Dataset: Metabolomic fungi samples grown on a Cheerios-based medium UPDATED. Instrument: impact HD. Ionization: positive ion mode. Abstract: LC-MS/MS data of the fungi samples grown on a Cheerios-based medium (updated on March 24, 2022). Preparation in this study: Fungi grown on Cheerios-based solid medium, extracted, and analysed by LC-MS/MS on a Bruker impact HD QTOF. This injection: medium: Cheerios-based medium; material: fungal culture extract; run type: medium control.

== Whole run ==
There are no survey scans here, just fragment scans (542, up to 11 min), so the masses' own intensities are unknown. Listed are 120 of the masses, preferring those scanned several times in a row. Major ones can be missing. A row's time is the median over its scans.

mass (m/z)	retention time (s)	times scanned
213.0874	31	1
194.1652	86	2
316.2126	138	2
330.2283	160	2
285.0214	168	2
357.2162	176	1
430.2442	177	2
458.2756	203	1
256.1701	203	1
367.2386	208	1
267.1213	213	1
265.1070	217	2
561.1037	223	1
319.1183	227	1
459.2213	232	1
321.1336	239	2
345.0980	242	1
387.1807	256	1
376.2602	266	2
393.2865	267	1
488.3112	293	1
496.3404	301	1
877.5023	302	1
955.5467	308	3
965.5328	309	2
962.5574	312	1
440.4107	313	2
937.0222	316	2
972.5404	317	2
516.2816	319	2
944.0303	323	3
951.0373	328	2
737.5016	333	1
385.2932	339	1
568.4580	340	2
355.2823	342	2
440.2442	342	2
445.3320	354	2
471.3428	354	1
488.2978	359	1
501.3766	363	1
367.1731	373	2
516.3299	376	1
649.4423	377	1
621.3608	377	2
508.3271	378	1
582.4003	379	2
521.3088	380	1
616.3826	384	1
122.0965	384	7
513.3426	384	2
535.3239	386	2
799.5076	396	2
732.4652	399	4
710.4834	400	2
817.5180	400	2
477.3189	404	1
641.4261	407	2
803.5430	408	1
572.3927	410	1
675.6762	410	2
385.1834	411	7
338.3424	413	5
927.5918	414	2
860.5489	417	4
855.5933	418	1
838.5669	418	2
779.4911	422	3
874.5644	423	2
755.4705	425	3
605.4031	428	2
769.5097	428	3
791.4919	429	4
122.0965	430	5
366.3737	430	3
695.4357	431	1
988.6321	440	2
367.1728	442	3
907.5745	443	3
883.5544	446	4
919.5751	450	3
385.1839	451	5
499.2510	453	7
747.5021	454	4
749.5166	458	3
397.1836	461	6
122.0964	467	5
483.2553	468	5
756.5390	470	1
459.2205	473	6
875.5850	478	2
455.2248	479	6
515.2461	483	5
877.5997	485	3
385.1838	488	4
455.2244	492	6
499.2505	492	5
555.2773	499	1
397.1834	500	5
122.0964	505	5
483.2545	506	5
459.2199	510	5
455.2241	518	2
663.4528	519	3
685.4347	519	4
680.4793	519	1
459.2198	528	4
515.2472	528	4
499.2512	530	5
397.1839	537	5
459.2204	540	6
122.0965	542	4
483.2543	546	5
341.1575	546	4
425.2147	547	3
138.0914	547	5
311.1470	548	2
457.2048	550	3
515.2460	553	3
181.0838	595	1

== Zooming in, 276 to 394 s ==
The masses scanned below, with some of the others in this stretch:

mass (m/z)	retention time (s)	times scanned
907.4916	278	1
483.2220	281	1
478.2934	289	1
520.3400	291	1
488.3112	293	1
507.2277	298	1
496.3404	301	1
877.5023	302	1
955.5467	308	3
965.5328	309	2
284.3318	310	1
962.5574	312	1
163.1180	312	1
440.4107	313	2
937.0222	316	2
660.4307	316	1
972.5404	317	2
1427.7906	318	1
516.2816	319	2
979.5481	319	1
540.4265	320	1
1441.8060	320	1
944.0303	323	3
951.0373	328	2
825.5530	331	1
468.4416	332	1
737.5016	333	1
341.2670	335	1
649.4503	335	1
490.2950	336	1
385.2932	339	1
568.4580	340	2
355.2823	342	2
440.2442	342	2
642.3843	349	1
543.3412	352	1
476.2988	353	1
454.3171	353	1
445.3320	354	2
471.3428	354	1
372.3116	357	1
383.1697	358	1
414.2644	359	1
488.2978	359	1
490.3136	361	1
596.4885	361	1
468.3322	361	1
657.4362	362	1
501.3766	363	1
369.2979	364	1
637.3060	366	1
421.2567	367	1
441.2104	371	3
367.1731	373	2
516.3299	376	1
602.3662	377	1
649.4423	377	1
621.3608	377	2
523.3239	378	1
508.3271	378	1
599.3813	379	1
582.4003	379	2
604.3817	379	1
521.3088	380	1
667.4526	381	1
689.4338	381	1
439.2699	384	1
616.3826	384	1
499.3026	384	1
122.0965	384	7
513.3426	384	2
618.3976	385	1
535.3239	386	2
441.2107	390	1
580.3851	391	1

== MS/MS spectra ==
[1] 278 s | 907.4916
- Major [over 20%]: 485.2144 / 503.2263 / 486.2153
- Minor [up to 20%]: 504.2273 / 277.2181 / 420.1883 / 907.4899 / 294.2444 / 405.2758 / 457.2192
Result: Likely Aselacin C, CCCCCC=CC=CC(=O)CCCCCCCC(=O)NC(CCC(N)=O)C(=O)NC1C(=O)NCCC(=O)NC(Cc2c[nH]c3ccccc23)C(=O)NC(CO)C(=O)NCC(=O)OC1C or a close isomer (C46H66N8O11, [M+H]+). Likely class: Peptidomimetics.
Fragment ions:
277.2181 = C18H29O2+
294.2444 = C18H32NO2+
907.4899 = precursor

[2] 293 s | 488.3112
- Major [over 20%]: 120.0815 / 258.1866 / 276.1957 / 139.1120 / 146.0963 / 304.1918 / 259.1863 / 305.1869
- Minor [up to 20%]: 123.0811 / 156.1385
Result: Tentatively Beauveriolide III, CCCCC(C)C1CC(O)=NC(Cc2ccccc2)C(O)=NC(C)C(O)=NC(C(C)CC)C(=O)O1 or a related isomer (C27H41N3O5, [M+H]+).
Chance of each structure for C27H41N3O5 [M+H]+:
Beauveriolide III, CCCCC(C)C1CC(O)=NC(Cc2ccccc2)C(O)=NC(C)C(O)=NC(C(C)CC)C(=O)O1: 23%
Beauverolide I, CCCCC(C)C1CC(=O)NC(Cc2ccccc2)C(=O)NC(C)C(=O)NC(CC(C)C)C(=O)O1: 13%
other: 64%
Fragment ions:
120.0815 = C8H10N+
139.1120 = C9H15O+
146.0963 = C10H12N+
156.1385 = C9H18NO+
258.1866 = C17H24NO+
276.1957 = C17H26NO2+
304.1918 = C18H26NO3+
305.1869 = C17H25N2O3+

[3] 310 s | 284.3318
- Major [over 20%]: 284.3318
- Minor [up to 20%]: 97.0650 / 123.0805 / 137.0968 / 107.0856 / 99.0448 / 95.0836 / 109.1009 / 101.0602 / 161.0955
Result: Unassigned.

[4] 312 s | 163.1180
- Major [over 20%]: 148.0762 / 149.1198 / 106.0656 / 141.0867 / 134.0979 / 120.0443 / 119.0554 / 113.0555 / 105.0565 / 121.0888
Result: No annotation.

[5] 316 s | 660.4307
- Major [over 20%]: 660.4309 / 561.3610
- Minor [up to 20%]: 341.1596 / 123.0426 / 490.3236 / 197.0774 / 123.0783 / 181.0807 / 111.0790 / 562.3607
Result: Tentatively Isariin, CCCCCCCCCC1CC(=O)NCC(=O)NC(C(C)C)C(=O)NC(CC(C)C)C(=O)NC(C)C(=O)NC(C(C)C)C(=O)O1 or a related isomer (C33H59N5O7, [M+Na]+). Likely class: Peptidomimetics. This scan alone may not settle the call.
Chance of each structure for C33H59N5O7 [M+Na]+:
Isariin, CCCCCCCCCC1CC(=O)NCC(=O)NC(C(C)C)C(=O)NC(CC(C)C)C(=O)NC(C)C(=O)NC(C(C)C)C(=O)O1: 15%
CCCCCCCC(C)C1CC(=O)NCC(=O)NC(C(C)C)C(=O)NC(CC(C)C)C(=O)NC(C)C(=O)NC(C(C)C)C(=O)O1 (in silico): 4%
CCCCCCCCCC1CC(=O)NCC(=O)NC(C(C)C)C(=O)NC(C(C)CC)C(=O)NC(C)C(=O)NC(C(C)C)C(=O)O1: 3%
other: 78%

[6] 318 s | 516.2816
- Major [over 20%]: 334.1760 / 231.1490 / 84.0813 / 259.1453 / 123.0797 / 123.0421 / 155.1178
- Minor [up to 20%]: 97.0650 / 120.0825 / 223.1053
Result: C26H38N5O6+; most likely C26H37N5O6 as [M+H]+. No structure assigned.
Fragment ions:
84.0813 = C5H10N+
97.0650 = C6H9O+
155.1178 = C8H15N2O+
231.1490 = C14H19N2O+
259.1453 = C15H19N2O2+
334.1760 = C17H24N3O4+

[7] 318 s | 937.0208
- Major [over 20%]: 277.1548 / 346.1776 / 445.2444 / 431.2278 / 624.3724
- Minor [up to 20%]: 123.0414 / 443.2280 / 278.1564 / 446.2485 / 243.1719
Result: Not annotated.

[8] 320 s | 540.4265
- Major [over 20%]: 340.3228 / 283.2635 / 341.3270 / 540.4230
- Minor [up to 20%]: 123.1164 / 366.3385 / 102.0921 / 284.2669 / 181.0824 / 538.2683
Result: C31H58NO6+; most likely C31H57NO6 as [M+H]+. No structure assigned. Likely class: Fatty Acyls.
Chance of each structure for C31H57NO6 [M+H]+:
CCCCCCCCCCCCCCCC(=O)OCCN1C(C)(C)CC(OC(=O)CCC(=O)O)CC1(C)C (in silico): 23%
other: 77%
Fragment ions:
102.0921 = C5H12NO+
123.1164 = C9H15+
283.2635 = C18H35O2+
340.3228 = C21H42NO2+
366.3385 = C23H44NO2+
540.4230 = precursor

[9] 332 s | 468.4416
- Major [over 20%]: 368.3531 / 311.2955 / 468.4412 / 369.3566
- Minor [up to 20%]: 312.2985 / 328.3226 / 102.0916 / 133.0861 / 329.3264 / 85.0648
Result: Tentatively CCCCCCCCCCCCCCCCCC(=O)OCCN1C(C)(C)CC(O)CC1(C)C or a related isomer (C29H57NO3, [M+H]+). Likely class: Fatty Acyls.
Fragment ions:
85.0648 = C5H9O+
102.0916 = C5H12NO+
311.2955 = C20H39O2+
328.3226 = C20H42NO2+
368.3531 = C23H46NO2+
468.4412 = precursor

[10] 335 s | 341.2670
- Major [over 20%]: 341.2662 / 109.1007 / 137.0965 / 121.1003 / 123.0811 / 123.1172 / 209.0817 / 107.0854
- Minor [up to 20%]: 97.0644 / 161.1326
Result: Tentative composition C20H37O4+.
Fragment ions:
97.0644 = C6H9O+
107.0854 = C8H11+
109.1007 = C8H13+
121.1003 = C9H13+
123.1172 = C9H15+
137.0965 = C9H13O+
161.1326 = C12H17+
341.2662 = precursor

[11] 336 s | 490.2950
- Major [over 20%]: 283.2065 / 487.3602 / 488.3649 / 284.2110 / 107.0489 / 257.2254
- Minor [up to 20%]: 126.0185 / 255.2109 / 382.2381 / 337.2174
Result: By mass alone: 126.0185 C5H4NO3+.

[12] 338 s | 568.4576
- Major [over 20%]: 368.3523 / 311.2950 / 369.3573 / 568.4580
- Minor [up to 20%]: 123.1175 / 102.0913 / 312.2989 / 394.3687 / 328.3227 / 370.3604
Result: C33H62NO6+; most likely C33H61NO6 as [M+H]+. No structure assigned.
Chance of each structure for C33H61NO6 [M+H]+:
CCCCCCCCCCCCCCCCCC(=O)OCCN1C(C)(C)CC(OC(=O)CCC(=O)O)CC1(C)C (in silico): 21%
other: 79%
Fragment ions:
102.0913 = C5H12NO+
123.1175 = C9H15+
311.2950 = C20H39O2+
368.3523 = C23H46NO2+
394.3687 = C25H48NO2+
568.4580 = precursor

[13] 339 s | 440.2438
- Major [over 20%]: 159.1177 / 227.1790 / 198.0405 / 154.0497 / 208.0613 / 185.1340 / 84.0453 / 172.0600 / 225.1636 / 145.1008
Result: Tentative composition C26H34NO5+.
Fragment ions:
84.0453 = C4H6NO+
145.1008 = C11H13+
154.0497 = C7H8NO3+
159.1177 = C12H15+
172.0600 = C7H10NO4+
185.1340 = C14H17+
198.0405 = C8H8NO5+
208.0613 = C10H10NO4+
225.1636 = C17H21+
227.1790 = C17H23+

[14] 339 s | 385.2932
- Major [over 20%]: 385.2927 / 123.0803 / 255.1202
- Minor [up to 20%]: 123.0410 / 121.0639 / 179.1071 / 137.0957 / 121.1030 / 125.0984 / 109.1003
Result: No annotation.

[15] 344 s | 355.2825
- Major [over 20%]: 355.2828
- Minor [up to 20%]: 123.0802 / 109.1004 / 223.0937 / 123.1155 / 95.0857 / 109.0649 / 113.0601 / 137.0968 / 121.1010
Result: Tentative composition C21H39O4+.
Fragment ions:
95.0857 = C7H11+
109.0649 = C7H9O+
109.1004 = C8H13+
113.0601 = C6H9O2+
121.1010 = C9H13+
137.0968 = C9H13O+
355.2828 = precursor

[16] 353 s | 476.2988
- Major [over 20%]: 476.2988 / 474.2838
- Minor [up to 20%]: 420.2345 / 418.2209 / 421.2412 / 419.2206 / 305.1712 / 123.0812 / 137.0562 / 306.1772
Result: Tentative composition C25H43NNaO6+. This scan alone may not settle the call.

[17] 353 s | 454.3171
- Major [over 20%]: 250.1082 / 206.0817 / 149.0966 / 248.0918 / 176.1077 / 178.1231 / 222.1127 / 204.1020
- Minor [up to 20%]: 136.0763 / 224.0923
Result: Tentative composition C25H44NO6+. This ion alone may not settle the call.
Fragment ions:
136.0763 = C8H10NO+
149.0966 = C10H13O+
176.1077 = C11H14NO+
178.1231 = C11H16NO+
204.1020 = C12H14NO2+
206.0817 = C11H12NO3+
222.1127 = C12H16NO3+
224.0923 = C11H14NO4+
248.0918 = C13H14NO4+

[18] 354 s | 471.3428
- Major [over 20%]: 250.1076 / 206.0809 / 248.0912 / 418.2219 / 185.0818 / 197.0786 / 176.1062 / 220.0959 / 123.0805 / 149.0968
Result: Tentative composition C25H47N2O6+. This ion alone may not settle the call.
Fragment ions:
149.0968 = C10H13O+
176.1062 = C11H14NO+
185.0818 = C9H13O4+
197.0786 = C5H13N2O6+
206.0809 = C11H12NO3+
220.0959 = C12H14NO3+
248.0912 = C13H14NO4+
250.1076 = C13H16NO4+

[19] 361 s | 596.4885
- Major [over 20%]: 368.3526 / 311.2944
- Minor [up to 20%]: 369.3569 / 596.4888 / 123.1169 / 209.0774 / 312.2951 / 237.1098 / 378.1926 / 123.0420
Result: The ion is C35H66NO6+. This scan alone may not settle the call.
Fragment ions:
123.1169 = C9H15+
311.2944 = C20H39O2+
368.3526 = C23H46NO2+
596.4888 = precursor

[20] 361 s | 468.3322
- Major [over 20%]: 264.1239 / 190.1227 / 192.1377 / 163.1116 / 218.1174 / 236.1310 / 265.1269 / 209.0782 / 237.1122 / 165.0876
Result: Not annotated.

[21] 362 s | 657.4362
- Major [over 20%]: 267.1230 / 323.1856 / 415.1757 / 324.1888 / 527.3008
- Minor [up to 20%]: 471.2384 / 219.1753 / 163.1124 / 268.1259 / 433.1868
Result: [M+H]+ of C39H60O8; best candidate, uncertain: CC(C)(C)c1cc(CCC(=O)OCC(CO)(CO)COC(=O)CCc2cc(C(C)(C)C)c(O)c(C(C)(C)C)c2)cc(C(C)(C)C)c1O.
Chance of each structure for C39H60O8 [M+H]+:
CC(C)(C)c1cc(CCC(=O)OCC(CO)(CO)COC(=O)CCc2cc(C(C)(C)C)c(O)c(C(C)(C)C)c2)cc(C(C)(C)C)c1O: 65%
CC(C)(C)c1cc(CCC(=O)OCC(C)(COC(=O)CCc2cc(C(C)(C)C)c(O)c(C(C)(C)C)c2)C(O)O)cc(C(C)(C)C)c1O: 7%
other: 28%
Fragment ions:
163.1124 = C11H15O+
219.1753 = C15H23O+
267.1230 = C14H19O5+
323.1856 = C18H27O5+
415.1757 = C23H27O7+
433.1868 = C23H29O8+
471.2384 = C27H35O7+
527.3008 = C31H43O7+

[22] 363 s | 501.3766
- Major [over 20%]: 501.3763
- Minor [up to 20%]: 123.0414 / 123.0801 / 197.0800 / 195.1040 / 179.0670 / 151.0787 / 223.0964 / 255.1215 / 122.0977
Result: By mass alone: 122.0977 C8H12N+.

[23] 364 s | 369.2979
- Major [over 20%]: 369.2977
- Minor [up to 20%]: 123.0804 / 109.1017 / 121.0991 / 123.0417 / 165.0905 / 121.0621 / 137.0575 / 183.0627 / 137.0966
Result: By mass alone: 109.1017 C8H13+.

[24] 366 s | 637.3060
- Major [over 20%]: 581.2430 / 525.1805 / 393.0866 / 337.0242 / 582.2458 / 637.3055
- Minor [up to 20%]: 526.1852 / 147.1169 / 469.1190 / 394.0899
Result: Tentative composition C33H51O8P2+.
Chance of each structure for C33H50O8P2 [M+H]+:
CC(C)(C)c1ccc(OP2(=O)OCC3(CO2)COP(=O)(Oc2ccc(C(C)(C)C)cc2C(C)(C)C)OC3)c(C(C)(C)C)c1: 47%
other: 53%
Fragment ions:
147.1169 = C11H15+
393.0866 = C15H23O8P2+
469.1190 = C21H27O8P2+
525.1805 = C25H35O8P2+
581.2430 = C29H43O8P2+ loss of C4H8
637.3055 = precursor

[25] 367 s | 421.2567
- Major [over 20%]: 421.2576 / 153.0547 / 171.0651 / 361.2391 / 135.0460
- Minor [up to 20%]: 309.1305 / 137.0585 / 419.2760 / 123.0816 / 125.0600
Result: Tentative composition C22H38NaO6+.
Fragment ions:
125.0600 = C7H9O2+
153.0547 = C8H9O3+
171.0651 = C8H11O4+
309.1305 = C14H22NaO6+
361.2391 = C22H33O4+
421.2576 = precursor

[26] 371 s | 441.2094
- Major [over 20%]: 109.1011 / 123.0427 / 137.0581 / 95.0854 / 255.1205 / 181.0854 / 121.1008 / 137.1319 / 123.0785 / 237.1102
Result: C20H34NaO9+; most likely C20H34O9 as [M+Na]+. No structure assigned. This scan alone may not settle the call.
Fragment ions:
95.0854 = C7H11+
109.1011 = C8H13+
121.1008 = C9H13+
137.1319 = C10H17+
255.1205 = C11H20NaO5+

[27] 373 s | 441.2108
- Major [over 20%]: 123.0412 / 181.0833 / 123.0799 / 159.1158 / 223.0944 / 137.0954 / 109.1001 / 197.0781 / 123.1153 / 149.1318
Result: C20H34NaO9+; most likely C20H34O9 as [M+Na]+. No structure assigned. This scan alone may not settle the call.
Fragment ions:
137.0954 = C9H13O+
149.1318 = C11H17+
197.0781 = C8H14NaO4+
223.0944 = C10H16NaO4+

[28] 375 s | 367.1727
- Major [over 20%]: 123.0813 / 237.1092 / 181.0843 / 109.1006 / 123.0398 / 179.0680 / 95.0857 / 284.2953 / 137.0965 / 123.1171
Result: Tentative composition C19H27O7+. This scan alone may not settle the call.

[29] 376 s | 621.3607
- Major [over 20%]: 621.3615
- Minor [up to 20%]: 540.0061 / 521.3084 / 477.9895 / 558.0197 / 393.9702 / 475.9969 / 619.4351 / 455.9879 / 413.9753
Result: Tentative composition C34H53O10+. This spectrum alone may not be enough to confirm it.

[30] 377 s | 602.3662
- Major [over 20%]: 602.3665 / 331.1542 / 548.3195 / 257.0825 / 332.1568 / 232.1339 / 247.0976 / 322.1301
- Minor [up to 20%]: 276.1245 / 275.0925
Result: Formula candidates: C34H52NO8+, score 0.15; C32H53NNaO8+, score 0.08.

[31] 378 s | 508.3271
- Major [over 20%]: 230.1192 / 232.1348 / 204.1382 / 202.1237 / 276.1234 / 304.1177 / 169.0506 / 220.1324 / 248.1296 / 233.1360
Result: Tentative composition C28H46NO7+.
Fragment ions:
169.0506 = C8H9O4+
202.1237 = C13H16NO+
204.1382 = C13H18NO+
220.1324 = C13H18NO2+
230.1192 = C14H16NO2+
232.1348 = C14H18NO2+
248.1296 = C14H18NO3+
276.1234 = C15H18NO4+

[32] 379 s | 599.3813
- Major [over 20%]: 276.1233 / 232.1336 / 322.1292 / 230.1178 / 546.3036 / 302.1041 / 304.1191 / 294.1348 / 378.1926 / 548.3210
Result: No annotation.

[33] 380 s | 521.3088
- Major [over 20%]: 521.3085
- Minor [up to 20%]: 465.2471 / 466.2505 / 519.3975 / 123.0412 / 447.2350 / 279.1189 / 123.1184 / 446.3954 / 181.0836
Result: C27H46NaO8+; most likely C27H46O8 as [M+Na]+. No structure assigned. This scan alone may not settle the call.
Fragment ions:
447.2350 = C23H36NaO7+ loss of C4H10O
465.2471 = C23H38NaO8+ loss of C4H8
521.3085 = precursor

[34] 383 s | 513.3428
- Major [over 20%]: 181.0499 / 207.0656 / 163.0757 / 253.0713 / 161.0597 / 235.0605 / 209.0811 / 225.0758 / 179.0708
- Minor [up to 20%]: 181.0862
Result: C28H49O8+; most likely C28H48O8 as [M+H]+. No structure assigned.
Fragment ions:
161.0597 = C10H9O2+
163.0757 = C10H11O2+
179.0708 = C10H11O3+
181.0499 = C9H9O4+
207.0656 = C11H11O4+
225.0758 = C11H13O5+
235.0605 = C12H11O5+
253.0713 = C12H13O6+

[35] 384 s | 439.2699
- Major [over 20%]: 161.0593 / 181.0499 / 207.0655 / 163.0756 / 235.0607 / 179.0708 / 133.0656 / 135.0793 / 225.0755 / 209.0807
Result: C24H39O7+; most likely C24H38O7 as [M+H]+. No structure assigned. This scan alone may not settle the call.
Fragment ions:
133.0656 = C9H9O+
161.0593 = C10H9O2+
163.0756 = C10H11O2+
179.0708 = C10H11O3+
181.0499 = C9H9O4+
207.0655 = C11H11O4+
225.0755 = C11H13O5+
235.0607 = C12H11O5+

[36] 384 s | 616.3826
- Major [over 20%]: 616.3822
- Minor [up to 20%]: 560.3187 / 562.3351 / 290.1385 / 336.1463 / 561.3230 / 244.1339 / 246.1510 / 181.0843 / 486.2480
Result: Precursor loses C4H8 to 560.3187.

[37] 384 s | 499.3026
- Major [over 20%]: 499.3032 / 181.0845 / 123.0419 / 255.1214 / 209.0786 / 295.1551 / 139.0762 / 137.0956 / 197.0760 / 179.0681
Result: C28H44NaO6+; most likely C28H44O6 as [M+Na]+. No structure assigned. This ion alone may not settle the call.
Fragment ions:
137.0956 = C9H13O+
139.0762 = C8H11O2+
179.0681 = C8H12NaO3+
295.1551 = C16H23O5+
499.3032 = precursor

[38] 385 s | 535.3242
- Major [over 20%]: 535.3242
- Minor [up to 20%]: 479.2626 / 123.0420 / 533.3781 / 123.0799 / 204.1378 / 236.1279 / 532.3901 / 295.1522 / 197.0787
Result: Elutes with scan 34, and the two masses fit one molecule, C28H48O8, as [M+H]+ there and [M+Na]+ here. So this ion is probably C28H48NaO8+.
Fragment ions:
197.0787 = C8H14NaO4+
479.2626 = C24H40NaO8+ loss of C4H8
535.3242 = precursor

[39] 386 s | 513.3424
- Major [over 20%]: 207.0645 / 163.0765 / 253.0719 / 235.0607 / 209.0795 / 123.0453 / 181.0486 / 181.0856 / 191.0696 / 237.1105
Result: Tentative composition C28H49O8+.
Fragment ions:
163.0765 = C10H11O2+
181.0486 = C9H9O4+
191.0696 = C11H11O3+
207.0645 = C11H11O4+
235.0607 = C12H11O5+
253.0719 = C12H13O6+

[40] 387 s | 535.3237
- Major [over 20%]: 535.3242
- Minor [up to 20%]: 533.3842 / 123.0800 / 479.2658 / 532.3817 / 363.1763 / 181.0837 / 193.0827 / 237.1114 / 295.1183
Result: Comes out with scan 34, and together they fit one molecule, C28H48O8, as [M+H]+ there and [M+Na]+ here. The ion is then C28H48NaO8+.
Fragment ions:
193.0827 = C9H14NaO3+
295.1183 = C15H19O6+
363.1763 = C18H28NaO6+
479.2658 = C24H40NaO8+ loss of C4H8
535.3242 = precursor

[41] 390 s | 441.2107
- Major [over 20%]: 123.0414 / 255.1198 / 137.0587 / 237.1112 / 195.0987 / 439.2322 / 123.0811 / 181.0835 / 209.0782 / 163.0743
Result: C20H34NaO9+; most likely C20H34O9 as [M+Na]+. No structure assigned. This scan alone may not settle the call.
Fragment ions:
255.1198 = C11H20NaO5+

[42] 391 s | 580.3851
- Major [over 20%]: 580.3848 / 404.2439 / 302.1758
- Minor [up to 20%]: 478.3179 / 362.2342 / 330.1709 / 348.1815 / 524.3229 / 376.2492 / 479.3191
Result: Precursor loses C4H8 to 524.3229. Formula candidates: C32H54NO8+, score 0.62. If C32H54NO8+: assigned product ions: 524.3229 C28H46NO8+, 478.3179 C27H44NO6+, 404.2439 C23H34NO5+, 376.2492 C22H34NO4+, 362.2342 C21H32NO4+, 348.1815 C19H26NO5+, 302.1758 C18H24NO3+.

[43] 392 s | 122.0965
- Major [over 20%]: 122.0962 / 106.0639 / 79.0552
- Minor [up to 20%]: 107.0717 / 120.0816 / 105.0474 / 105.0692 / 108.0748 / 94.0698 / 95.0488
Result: The ion is C8H12N+. This scan alone may not settle the call.

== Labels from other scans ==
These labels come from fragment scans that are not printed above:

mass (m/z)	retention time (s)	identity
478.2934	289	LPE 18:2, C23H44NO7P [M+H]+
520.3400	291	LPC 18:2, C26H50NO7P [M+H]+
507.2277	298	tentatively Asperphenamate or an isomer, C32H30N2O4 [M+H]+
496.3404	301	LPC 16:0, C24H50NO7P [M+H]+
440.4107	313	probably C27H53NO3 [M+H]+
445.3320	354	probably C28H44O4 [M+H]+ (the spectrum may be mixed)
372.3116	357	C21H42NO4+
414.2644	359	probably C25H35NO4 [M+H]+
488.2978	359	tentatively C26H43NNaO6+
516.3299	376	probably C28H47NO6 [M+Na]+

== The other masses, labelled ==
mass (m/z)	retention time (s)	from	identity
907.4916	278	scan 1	likely Aselacin C or an isomer, C46H66N8O11 [M+H]+
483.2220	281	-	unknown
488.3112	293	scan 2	tentatively Beauveriolide III or an isomer, C27H41N3O5 [M+H]+
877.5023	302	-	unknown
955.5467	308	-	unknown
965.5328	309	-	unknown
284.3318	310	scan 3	unknown
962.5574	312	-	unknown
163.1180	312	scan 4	unknown
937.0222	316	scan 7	unknown
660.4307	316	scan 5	tentatively Isariin or an isomer, C33H59N5O7 [M+Na]+
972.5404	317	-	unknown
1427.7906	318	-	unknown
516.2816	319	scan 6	probably C26H37N5O6 [M+H]+
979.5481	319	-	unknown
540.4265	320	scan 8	probably C31H57NO6 [M+H]+
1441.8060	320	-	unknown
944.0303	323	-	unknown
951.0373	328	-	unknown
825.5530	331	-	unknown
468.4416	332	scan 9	tentatively CCCCCCCCCCCCCCCCCC(=O)OCCN1C(C)(C)CC(O)CC1(C)C or an isomer, C29H57NO3 [M+H]+, usually a lab contaminant
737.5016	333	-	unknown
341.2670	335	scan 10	tentatively C20H37O4+
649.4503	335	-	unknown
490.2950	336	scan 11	unknown
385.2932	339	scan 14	unknown
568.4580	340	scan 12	probably C33H61NO6 [M+H]+
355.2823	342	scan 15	tentatively C21H39O4+
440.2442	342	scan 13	tentatively C26H34NO5+
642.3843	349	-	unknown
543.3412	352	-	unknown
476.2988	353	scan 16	tentatively C25H43NNaO6+
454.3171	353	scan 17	tentatively C25H44NO6+
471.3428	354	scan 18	tentatively C25H47N2O6+
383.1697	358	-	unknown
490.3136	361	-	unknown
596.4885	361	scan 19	probably C35H66NO6+
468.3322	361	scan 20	unknown
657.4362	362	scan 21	tentatively CC(C)(C)c1cc(CCC(=O)OCC(CO)(CO)COC(=O)CCc2cc(C(C)(C)C)c(O)c(C(C)(C)C)c2)cc(C(C)(C)C)c1O, C39H60O8 [M+H]+, usually a lab contaminant
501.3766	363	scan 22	unknown
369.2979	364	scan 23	unknown
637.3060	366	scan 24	tentatively C33H51O8P2+
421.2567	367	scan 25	tentatively C22H38NaO6+
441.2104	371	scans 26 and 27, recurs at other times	probably C20H34O9 [M+Na]+ (perhaps background, or a peak's tail)
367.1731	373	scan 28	tentatively C19H27O7+
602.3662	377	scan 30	unknown
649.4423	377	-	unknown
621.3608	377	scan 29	tentatively C34H53O10+
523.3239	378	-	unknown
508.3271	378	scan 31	tentatively C28H46NO7+
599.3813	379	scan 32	unknown
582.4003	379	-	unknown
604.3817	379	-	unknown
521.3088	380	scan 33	probably C27H46O8 [M+Na]+
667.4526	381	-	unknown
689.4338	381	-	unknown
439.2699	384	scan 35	probably C24H38O7 [M+H]+
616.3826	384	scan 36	unknown
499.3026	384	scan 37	probably C28H44O6 [M+Na]+
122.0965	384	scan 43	probably C8H12N+
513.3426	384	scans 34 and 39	probably C28H48O8 [M+H]+
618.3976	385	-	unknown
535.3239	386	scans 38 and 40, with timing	probably [M+Na]+ of the molecule that gives 513.3426 (C28H48O8)
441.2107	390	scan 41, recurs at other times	probably C20H34O9 [M+Na]+ (perhaps background, or a peak's tail)
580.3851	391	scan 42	unknown

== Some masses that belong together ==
- At 384 s, 2 masses probably come from one molecule, C28H48O8: 513.3426 [M+H]+ and 535.3239 [M+Na]+.